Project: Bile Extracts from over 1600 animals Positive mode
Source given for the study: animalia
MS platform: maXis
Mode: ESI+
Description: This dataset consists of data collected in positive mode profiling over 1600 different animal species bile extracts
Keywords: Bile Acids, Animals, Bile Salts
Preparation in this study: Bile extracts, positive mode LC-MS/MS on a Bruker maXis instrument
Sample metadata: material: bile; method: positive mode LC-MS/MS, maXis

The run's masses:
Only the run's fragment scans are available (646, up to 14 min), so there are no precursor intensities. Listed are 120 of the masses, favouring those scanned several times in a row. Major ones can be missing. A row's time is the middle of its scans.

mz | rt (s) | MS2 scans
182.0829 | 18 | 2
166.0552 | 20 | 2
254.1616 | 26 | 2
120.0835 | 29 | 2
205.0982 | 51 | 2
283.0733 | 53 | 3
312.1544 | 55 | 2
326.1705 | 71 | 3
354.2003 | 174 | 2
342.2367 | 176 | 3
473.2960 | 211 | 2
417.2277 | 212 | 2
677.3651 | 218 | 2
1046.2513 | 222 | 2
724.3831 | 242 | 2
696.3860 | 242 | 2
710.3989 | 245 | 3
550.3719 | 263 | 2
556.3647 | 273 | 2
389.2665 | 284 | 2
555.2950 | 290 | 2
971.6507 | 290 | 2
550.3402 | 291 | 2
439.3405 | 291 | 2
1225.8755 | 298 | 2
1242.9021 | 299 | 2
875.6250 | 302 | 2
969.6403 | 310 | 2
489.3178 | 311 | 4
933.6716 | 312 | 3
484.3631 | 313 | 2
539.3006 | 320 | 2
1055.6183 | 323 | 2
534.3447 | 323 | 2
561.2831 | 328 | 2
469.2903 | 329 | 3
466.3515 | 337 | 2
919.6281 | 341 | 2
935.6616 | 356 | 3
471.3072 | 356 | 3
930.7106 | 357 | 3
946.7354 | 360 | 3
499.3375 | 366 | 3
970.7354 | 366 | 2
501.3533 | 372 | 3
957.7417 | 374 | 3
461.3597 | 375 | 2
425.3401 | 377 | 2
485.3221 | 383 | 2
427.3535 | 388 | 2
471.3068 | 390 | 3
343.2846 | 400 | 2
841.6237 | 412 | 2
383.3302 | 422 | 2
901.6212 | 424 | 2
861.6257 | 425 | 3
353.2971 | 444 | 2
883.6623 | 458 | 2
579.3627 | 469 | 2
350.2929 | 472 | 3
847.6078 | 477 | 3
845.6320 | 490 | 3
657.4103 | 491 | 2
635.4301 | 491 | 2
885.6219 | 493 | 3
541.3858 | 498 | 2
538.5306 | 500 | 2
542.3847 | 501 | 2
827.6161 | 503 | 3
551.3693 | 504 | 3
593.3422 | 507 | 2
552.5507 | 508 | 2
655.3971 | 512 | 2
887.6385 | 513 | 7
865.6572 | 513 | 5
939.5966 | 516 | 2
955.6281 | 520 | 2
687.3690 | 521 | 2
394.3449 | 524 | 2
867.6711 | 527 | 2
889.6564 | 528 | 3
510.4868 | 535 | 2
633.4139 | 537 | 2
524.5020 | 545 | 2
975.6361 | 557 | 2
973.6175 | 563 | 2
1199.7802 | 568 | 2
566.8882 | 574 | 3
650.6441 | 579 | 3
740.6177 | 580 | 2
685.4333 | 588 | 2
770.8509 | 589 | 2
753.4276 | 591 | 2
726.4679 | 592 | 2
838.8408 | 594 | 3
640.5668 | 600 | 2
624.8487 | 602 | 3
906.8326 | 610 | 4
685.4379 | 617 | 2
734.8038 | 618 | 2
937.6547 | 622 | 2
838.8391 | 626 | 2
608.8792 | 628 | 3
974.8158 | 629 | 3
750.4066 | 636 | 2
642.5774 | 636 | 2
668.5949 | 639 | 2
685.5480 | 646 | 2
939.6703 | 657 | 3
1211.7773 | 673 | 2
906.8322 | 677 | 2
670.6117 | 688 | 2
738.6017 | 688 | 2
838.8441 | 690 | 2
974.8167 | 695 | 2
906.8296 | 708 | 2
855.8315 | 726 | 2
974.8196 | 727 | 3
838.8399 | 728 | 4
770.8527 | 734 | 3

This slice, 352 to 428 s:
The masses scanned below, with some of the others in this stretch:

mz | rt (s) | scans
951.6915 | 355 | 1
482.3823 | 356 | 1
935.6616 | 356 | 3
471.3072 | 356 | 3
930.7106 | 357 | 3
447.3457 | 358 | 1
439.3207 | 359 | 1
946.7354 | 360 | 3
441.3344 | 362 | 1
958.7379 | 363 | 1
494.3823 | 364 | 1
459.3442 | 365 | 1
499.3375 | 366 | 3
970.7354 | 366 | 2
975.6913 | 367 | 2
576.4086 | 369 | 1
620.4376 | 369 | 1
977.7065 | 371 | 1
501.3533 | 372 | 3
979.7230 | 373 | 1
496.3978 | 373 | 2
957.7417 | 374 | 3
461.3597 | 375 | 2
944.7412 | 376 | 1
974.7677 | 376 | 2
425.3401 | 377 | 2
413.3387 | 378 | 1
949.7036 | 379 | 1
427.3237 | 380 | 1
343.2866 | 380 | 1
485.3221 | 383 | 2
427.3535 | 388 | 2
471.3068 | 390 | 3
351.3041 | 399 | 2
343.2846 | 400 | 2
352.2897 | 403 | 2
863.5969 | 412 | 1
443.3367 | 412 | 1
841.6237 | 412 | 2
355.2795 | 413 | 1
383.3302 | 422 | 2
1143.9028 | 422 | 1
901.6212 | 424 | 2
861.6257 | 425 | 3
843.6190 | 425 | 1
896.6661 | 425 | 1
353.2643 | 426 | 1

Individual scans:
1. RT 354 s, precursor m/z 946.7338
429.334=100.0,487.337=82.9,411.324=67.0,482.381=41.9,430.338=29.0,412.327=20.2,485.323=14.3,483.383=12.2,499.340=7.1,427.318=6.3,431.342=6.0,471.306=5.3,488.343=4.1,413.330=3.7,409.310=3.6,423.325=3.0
Tentative composition C56H100NO10+. This ion alone may not settle the call.
Assigned peaks:
- m/z 411.324 C28H43O2+
- m/z 429.334 C28H45O3+
- m/z 471.306 C36H39+
- m/z 482.381 C35H48N+
- m/z 485.323 C37H41+
- m/z 487.337 C37H43+

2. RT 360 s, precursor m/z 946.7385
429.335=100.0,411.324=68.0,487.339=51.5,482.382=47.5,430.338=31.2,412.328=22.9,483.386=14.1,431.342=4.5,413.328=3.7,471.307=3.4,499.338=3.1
Tentative composition C56H100NO10+. This ion alone may not settle the call.
Assigned peaks:
- m/z 411.324 C28H43O2+
- m/z 429.335 C28H45O3+
- m/z 487.339 C37H43+

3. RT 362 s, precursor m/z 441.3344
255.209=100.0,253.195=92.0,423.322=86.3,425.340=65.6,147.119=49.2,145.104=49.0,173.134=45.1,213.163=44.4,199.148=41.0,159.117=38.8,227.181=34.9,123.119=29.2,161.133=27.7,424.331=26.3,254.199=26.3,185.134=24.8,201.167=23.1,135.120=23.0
Tentative composition C29H45O3+.

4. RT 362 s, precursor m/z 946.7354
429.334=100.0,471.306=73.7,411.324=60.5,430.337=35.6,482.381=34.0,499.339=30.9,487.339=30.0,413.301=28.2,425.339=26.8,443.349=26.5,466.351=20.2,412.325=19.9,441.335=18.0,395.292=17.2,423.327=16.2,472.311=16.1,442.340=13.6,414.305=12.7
Tentative composition C56H100NO10+. This ion alone may not settle the call.
Assigned peaks:
- m/z 395.292 C27H39O2+
- m/z 411.324 C28H43O2+
- m/z 423.327 C29H43O2+
- m/z 441.335 C29H45O3+
- m/z 471.306 C36H39+
- m/z 487.339 C37H43+
- m/z 499.339 C38H43+

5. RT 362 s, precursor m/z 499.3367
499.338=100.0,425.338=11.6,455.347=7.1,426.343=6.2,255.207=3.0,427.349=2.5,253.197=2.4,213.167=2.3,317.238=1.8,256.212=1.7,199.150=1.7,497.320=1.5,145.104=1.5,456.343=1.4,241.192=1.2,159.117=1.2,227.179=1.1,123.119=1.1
Tentative composition C29H48NaO5+. This scan alone may not settle the call.
Assigned peaks:
- m/z 159.117 C12H15+
- m/z 199.150 C15H19+
- m/z 253.197 C19H25+
- m/z 425.338 C27H46NaO2+ loss of C2H2O3
- m/z 455.347 C28H48NaO3+ loss of CO2
- m/z 499.338 C29H48NaO5+ (precursor)

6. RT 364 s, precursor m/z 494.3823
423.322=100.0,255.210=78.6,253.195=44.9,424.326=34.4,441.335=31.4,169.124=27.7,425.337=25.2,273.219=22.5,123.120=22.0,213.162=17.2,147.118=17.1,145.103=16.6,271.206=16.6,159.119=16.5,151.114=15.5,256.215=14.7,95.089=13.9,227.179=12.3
Tentative composition C29H52NO5+.

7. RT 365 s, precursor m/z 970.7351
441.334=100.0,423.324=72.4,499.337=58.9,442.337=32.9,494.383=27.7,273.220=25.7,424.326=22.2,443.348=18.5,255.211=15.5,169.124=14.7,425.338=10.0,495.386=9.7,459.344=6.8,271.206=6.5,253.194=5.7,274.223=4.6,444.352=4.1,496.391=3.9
Tentative composition C58H100NO10+. This ion alone may not settle the call.
Assigned peaks:
- m/z 169.124 C10H17O2+
- m/z 253.194 C19H25+
- m/z 255.211 C19H27+
- m/z 271.206 C19H27O+
- m/z 273.220 C19H29O+
- m/z 423.324 C29H43O2+
- m/z 499.337 C38H43+

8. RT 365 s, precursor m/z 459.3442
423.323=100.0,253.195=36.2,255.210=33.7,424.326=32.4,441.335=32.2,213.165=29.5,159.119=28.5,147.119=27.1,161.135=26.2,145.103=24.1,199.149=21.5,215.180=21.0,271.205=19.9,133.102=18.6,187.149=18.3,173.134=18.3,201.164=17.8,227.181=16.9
Composition C29H47O4+; not identified further.
Assigned peaks:
- m/z 133.102 C10H13+
- m/z 147.119 C11H15+
- m/z 173.134 C13H17+
- m/z 187.149 C14H19+
- m/z 199.149 C15H19+
- m/z 201.164 C15H21+
- m/z 213.165 C16H21+
- m/z 215.180 C16H23+
- m/z 227.181 C17H23+
- m/z 253.195 C19H25+
- m/z 255.210 C19H27+
- m/z 271.205 C19H27O+
- m/z 441.335 C29H45O3+ loss of H2O

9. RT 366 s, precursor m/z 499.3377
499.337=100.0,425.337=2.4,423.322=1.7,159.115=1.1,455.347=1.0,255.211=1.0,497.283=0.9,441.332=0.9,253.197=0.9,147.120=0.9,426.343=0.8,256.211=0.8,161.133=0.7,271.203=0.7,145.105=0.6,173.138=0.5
Tentative composition C29H48NaO5+.

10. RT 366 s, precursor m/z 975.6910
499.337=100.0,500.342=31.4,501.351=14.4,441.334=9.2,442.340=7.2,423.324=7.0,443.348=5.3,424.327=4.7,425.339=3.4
Tentative composition C58H96NaO10+. This ion alone may not settle the call.
Assigned peaks:
- m/z 441.334 C27H46NaO3+
- m/z 443.348 C27H48NaO3+

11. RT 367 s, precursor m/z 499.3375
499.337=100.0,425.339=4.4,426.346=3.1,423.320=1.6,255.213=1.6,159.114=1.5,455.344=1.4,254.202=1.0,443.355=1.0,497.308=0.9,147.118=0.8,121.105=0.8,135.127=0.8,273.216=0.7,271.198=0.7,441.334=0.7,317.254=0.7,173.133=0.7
Tentative composition C29H48NaO5+. This scan alone may not settle the call.
Assigned peaks:
- m/z 147.118 C11H15+
- m/z 173.133 C13H17+
- m/z 255.213 C19H27+
- m/z 425.339 C27H46NaO2+ loss of C2H2O3
- m/z 441.334 C27H46NaO3+ loss of C2H2O2
- m/z 499.337 C29H48NaO5+ (precursor)

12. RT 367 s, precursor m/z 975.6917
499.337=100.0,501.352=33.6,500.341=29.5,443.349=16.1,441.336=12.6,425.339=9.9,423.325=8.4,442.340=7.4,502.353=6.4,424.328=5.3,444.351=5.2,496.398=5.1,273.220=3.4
Tentative composition C58H96NaO10+. This ion alone may not settle the call.
Assigned peaks:
- m/z 425.339 C27H46NaO2+
- m/z 443.349 C27H48NaO3+

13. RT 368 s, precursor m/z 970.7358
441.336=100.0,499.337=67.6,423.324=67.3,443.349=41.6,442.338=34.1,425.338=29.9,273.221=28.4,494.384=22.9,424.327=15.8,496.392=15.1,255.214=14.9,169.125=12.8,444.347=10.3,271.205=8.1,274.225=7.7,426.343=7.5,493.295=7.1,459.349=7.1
Tentative composition C58H100NO10+. This ion alone may not settle the call.
Assigned peaks:
- m/z 255.214 C19H27+
- m/z 271.205 C19H27O+
- m/z 273.221 C19H29O+
- m/z 423.324 C29H43O2+
- m/z 441.336 C29H45O3+
- m/z 444.347 C28H46NO3+
- m/z 459.349 C29H47O4+
- m/z 499.337 C38H43+

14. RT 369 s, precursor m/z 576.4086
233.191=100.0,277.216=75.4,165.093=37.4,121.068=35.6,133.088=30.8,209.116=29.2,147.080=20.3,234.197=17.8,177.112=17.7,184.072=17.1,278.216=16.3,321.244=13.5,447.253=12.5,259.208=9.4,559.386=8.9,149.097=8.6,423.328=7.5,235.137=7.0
Composition C30H58NO9+; not identified further.
Assigned peaks:
- m/z 147.080 C10H11O+
- m/z 149.097 C10H13O+
- m/z 177.112 C8H17O4+
- m/z 209.116 C12H17O3+
- m/z 233.191 C16H25O+
- m/z 259.208 C18H27O+
- m/z 277.216 C18H29O2+
- m/z 559.386 C30H55O9+ loss of NH3

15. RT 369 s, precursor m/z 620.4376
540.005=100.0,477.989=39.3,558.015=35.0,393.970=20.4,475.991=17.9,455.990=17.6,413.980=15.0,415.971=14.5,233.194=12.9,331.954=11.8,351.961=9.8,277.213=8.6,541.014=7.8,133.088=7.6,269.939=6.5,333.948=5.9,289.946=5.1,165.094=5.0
Composition C32H62NO10+; not identified further. This scan alone may not settle the call. Some main peaks are unassigned, so the spectrum may be mixed.

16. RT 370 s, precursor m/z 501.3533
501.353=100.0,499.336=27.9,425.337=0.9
Candidate ion formulas, none certain: C26H49N2O7+, score 0.13. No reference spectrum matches.

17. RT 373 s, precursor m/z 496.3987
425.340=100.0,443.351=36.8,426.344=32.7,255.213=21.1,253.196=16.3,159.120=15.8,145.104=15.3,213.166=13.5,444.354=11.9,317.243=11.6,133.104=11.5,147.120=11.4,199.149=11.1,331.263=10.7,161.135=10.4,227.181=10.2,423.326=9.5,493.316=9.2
Formula: undetermined. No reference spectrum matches.

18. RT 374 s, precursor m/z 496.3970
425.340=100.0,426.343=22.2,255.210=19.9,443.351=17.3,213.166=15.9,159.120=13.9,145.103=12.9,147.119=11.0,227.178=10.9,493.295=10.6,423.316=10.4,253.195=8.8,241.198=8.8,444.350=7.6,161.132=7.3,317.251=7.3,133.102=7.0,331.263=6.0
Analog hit: trihydroxycholestanoic acid | CC(CCCC(C)C1CCC2C3C(O)CC4CC(O)CCC4(C)C3CC(O)C12C)C(=O)O | [M+NH4]+ | delta +28.0313 | +C2H4. 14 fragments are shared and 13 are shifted. That gives C29H50O5 ([M+NH4]+). The formula is firmer than the structure.
Assigned peaks:
- m/z 133.102 C10H13+
- m/z 145.103 C11H13+
- m/z 161.132 C12H17+
- m/z 213.166 C16H21+
- m/z 227.178 C17H23+
- m/z 241.198 C18H25+
- m/z 253.195 C19H25+
- m/z 255.210 C19H27+
- m/z 425.340 C29H45O2+
- m/z 443.351 C29H47O3+ loss of 2 H2O + NH3

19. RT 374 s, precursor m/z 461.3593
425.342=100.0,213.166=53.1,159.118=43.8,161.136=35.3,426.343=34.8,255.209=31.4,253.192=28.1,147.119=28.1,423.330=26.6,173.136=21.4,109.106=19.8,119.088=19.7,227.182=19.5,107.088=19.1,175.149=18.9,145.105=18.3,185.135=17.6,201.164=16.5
Elutes with scan 18, and the two masses fit one molecule, C29H50O5, as [M+NH4]+ there and [M+H-H2O]+ here. So this ion is probably C29H49O4+.

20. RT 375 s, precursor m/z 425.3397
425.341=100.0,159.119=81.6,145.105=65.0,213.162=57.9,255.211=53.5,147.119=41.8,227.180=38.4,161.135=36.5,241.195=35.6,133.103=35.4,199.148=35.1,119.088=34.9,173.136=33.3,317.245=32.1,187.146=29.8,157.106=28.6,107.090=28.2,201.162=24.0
Tentative composition C29H45O2+. This ion alone may not settle the call.

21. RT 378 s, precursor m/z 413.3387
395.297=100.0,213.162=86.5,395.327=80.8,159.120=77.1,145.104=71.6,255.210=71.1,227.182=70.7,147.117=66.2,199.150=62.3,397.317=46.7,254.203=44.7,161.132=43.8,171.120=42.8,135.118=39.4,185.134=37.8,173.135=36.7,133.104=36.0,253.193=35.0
Tentative composition C28H45O2+. This ion alone may not settle the call.

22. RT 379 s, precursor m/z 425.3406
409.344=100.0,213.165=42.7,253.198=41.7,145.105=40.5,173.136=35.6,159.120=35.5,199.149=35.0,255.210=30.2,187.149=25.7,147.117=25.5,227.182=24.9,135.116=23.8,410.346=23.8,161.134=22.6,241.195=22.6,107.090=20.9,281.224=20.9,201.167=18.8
Composition C29H45O2+; not identified further. This ion alone may not settle the call.

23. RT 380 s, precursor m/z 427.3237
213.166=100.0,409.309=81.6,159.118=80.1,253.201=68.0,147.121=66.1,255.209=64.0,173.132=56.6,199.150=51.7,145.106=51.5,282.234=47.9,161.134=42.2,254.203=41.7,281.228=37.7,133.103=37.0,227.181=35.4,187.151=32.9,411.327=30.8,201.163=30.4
Composition C28H43O3+; not identified further.
Assigned peaks:
- m/z 159.118 C12H15+
- m/z 161.134 C12H17+
- m/z 173.132 C13H17+
- m/z 199.150 C15H19+
- m/z 201.163 C15H21+
- m/z 213.166 C16H21+
- m/z 227.181 C17H23+
- m/z 281.228 C21H29+
- m/z 409.309 C28H41O2+ loss of H2O

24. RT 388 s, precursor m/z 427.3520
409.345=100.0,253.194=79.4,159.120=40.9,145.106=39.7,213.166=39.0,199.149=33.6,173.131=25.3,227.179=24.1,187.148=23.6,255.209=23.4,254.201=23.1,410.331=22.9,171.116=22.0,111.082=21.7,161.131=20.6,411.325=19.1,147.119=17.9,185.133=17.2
Composition C29H47O2+; not identified further.
Assigned peaks:
- m/z 171.116 C13H15+
- m/z 185.133 C14H17+
- m/z 187.148 C14H19+
- m/z 199.149 C15H19+
- m/z 213.166 C16H21+
- m/z 227.179 C17H23+
- m/z 253.194 C19H25+
- m/z 409.345 C29H45O+ loss of H2O
- m/z 411.325 C28H43O2+ loss of CH4

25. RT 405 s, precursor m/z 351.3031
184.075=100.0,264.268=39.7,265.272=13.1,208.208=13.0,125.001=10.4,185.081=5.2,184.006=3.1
Candidate ion formulas, none certain: C21H39N2O2+, score 0.09. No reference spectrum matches.

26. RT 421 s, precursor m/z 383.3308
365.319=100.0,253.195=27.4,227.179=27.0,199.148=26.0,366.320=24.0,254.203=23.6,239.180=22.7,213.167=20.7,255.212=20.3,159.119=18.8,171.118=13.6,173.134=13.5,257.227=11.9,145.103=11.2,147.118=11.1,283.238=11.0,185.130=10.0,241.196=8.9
C27H43O+; most likely C27H46O3 as [M+H-2H2O]+. No structure assigned.
Assigned peaks:
- m/z 145.103 C11H13+
- m/z 147.118 C11H15+
- m/z 171.118 C13H15+
- m/z 173.134 C13H17+
- m/z 199.148 C15H19+
- m/z 227.179 C17H23+
- m/z 239.180 C18H23+
- m/z 241.196 C18H25+
- m/z 253.195 C19H25+
- m/z 255.212 C19H27+
- m/z 257.227 C19H29+
- m/z 365.319 C27H41+ loss of H2O
Possible structures for C27H46O3 [M+H-2H2O]+ (probability):
- CC(C)=CCCC(C)C1CCC2C3C(O)CC4CC(O)CCC4(C)C3CC(O)C12C, p=42%
- something else, p=58%

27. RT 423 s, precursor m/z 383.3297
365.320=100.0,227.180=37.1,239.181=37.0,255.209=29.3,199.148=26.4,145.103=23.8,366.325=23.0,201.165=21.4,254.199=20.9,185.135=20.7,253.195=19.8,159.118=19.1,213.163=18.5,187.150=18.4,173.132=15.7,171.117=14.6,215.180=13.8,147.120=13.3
C27H43O+; most likely C27H46O3 as [M+H-2H2O]+. No structure assigned.
Assigned peaks:
- m/z 145.103 C11H13+
- m/z 159.118 C12H15+
- m/z 171.117 C13H15+
- m/z 173.132 C13H17+
- m/z 187.150 C14H19+
- m/z 199.148 C15H19+
- m/z 201.165 C15H21+
- m/z 213.163 C16H21+
- m/z 215.180 C16H23+
- m/z 227.180 C17H23+
- m/z 239.181 C18H23+
- m/z 253.195 C19H25+
- m/z 365.320 C27H41+ loss of H2O

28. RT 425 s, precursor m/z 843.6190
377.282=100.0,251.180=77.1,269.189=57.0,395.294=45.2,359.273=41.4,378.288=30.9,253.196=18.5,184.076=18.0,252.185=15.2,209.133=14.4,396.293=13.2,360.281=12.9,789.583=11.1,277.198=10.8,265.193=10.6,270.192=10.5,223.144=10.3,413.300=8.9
A weak lead: PC 38:4;O, C46H84NO9P, [M+NH4]+.
Assigned peaks:
- m/z 184.076 C12H10NO+
- m/z 209.133 C16H17+
- m/z 223.144 C12H19N2O2+
- m/z 277.198 C21H25+
- m/z 396.293 C26H38NO2+
- m/z 789.583 C42H82N2O9P+ loss of C4H6

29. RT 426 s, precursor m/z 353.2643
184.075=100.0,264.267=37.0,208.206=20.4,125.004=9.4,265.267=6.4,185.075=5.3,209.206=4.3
Candidate ion formulas, none certain: C20H37N2OS+, score 0.10. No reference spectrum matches.

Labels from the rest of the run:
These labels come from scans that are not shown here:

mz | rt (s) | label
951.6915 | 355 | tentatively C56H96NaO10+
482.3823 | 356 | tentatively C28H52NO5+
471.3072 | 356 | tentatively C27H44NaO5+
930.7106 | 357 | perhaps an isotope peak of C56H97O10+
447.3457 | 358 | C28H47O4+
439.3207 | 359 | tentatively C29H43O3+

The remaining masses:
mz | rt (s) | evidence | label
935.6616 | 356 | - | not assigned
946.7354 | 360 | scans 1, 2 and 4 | tentatively C56H100NO10+
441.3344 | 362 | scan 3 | tentatively C29H45O3+
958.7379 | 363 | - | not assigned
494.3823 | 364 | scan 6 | tentatively C29H52NO5+
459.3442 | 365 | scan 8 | C29H47O4+
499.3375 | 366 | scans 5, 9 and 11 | tentatively C29H48NaO5+
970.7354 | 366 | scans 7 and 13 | tentatively C58H100NO10+
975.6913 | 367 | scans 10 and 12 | tentatively C58H96NaO10+
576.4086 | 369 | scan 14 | C30H58NO9+
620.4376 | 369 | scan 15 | probably C32H62NO10+ (the spectrum may be mixed)
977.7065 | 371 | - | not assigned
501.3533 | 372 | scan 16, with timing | probably [M+Na]+ of the molecule that gives 496.3978 (C29H50O5)
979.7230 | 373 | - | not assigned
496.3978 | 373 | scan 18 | probably C29H50O5 [M+NH4]+
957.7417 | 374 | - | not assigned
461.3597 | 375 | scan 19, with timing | probably [M+H-H2O]+ of the molecule that gives 496.3978 (C29H50O5)
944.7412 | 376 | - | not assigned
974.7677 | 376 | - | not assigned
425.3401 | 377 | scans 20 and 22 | tentatively C29H45O2+
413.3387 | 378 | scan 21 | tentatively C28H45O2+
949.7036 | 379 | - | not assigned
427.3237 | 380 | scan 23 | C28H43O3+
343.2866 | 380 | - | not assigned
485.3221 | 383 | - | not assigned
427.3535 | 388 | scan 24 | C29H47O2+
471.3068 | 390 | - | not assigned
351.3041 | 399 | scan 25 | not assigned
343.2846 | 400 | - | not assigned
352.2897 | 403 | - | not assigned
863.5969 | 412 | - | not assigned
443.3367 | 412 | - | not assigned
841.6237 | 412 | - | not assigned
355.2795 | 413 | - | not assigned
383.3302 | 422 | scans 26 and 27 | probably C27H46O3 [M+H-2H2O]+
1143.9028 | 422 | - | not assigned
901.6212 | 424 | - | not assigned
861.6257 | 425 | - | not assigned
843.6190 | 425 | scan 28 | tentatively PC 38:4;O, C46H84NO9P [M+NH4]+
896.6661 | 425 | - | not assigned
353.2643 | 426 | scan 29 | not assigned

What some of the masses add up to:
- At 373 s, 3 masses probably come from one molecule, C29H50O5: 496.3978 [M+NH4]+, 501.3533 [M+Na]+ and 461.3597 [M+H-H2O]+.